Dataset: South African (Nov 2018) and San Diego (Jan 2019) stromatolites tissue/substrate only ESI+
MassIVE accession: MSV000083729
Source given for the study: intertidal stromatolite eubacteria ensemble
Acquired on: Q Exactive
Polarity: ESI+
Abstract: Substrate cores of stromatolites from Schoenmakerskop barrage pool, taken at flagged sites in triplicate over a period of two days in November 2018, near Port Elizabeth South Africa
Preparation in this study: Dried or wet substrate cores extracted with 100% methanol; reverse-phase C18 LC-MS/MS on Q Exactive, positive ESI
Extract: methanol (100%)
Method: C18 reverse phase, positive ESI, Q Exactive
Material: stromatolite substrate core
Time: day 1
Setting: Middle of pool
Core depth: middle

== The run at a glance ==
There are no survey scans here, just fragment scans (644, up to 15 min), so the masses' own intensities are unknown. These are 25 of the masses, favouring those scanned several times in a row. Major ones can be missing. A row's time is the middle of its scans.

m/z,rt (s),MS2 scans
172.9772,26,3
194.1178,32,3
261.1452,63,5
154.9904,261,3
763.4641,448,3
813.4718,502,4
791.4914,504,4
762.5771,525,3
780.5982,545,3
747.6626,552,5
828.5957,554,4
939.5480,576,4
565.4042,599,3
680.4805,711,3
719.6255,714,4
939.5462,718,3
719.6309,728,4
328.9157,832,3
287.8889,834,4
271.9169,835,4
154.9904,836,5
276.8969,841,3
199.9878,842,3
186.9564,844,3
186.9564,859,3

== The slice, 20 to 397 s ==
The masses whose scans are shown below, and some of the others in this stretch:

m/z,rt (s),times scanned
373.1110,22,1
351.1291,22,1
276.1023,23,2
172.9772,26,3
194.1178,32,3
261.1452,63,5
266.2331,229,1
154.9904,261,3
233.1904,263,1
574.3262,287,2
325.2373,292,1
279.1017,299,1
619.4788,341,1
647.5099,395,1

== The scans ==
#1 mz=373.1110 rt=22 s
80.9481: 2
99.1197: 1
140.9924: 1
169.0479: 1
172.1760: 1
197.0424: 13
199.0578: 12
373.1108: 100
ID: The ion is C14H22NaO10+. This ion alone may not settle the call. (p = 0.95)

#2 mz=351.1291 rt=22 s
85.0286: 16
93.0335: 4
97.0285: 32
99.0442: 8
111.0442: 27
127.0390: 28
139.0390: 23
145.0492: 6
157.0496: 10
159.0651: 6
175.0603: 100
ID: The ion is C14H23O10+. (p = 0.97)

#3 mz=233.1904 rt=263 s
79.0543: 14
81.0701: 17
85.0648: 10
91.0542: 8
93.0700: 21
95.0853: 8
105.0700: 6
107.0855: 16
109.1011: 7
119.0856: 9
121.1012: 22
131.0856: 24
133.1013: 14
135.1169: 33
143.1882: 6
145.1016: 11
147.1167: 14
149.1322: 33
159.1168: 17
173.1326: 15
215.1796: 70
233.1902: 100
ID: Peaks explained: 215.1796 C16H23+, 149.1322 C11H17+. The ion is C16H25O+. (p = 1.00)

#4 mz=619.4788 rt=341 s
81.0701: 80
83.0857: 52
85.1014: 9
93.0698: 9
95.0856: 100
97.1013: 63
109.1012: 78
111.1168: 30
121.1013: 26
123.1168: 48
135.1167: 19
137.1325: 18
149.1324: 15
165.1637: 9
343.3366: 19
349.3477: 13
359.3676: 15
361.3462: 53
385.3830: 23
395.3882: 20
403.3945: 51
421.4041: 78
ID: Ion C34H67O9+, likely [M+H]+ of C34H66O9; structure open. (p = 0.94)

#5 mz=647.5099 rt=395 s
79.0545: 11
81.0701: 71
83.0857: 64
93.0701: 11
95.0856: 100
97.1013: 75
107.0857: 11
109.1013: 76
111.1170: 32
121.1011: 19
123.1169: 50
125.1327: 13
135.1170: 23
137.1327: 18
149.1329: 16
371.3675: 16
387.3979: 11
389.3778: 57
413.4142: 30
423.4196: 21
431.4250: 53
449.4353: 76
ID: Ion C36H71O9+, likely [M+H]+ of C36H70O9; structure open. (p = 0.94).
Possible structures for C36H70O9 [M+H]+ (probability): CC(O)CC(O)CCCCCCCCCCCCCCCCCCCCCCCC(=O)CCOC1OC(CO)C(O)C(O)C1O, p=0.11; none of these, p=0.89

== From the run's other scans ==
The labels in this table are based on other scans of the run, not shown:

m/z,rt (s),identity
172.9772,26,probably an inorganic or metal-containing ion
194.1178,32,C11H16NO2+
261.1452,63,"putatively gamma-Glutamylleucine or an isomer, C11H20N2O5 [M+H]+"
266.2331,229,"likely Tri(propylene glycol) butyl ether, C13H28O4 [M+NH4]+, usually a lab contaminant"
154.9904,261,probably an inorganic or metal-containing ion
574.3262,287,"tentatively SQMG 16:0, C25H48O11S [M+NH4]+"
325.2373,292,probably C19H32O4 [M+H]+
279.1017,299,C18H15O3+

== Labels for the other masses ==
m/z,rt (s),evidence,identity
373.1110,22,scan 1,probably C14H22NaO10+
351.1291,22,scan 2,C14H23O10+
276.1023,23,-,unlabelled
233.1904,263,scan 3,C16H25O+
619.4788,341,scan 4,probably C34H66O9 [M+H]+
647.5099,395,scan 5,probably C36H70O9 [M+H]+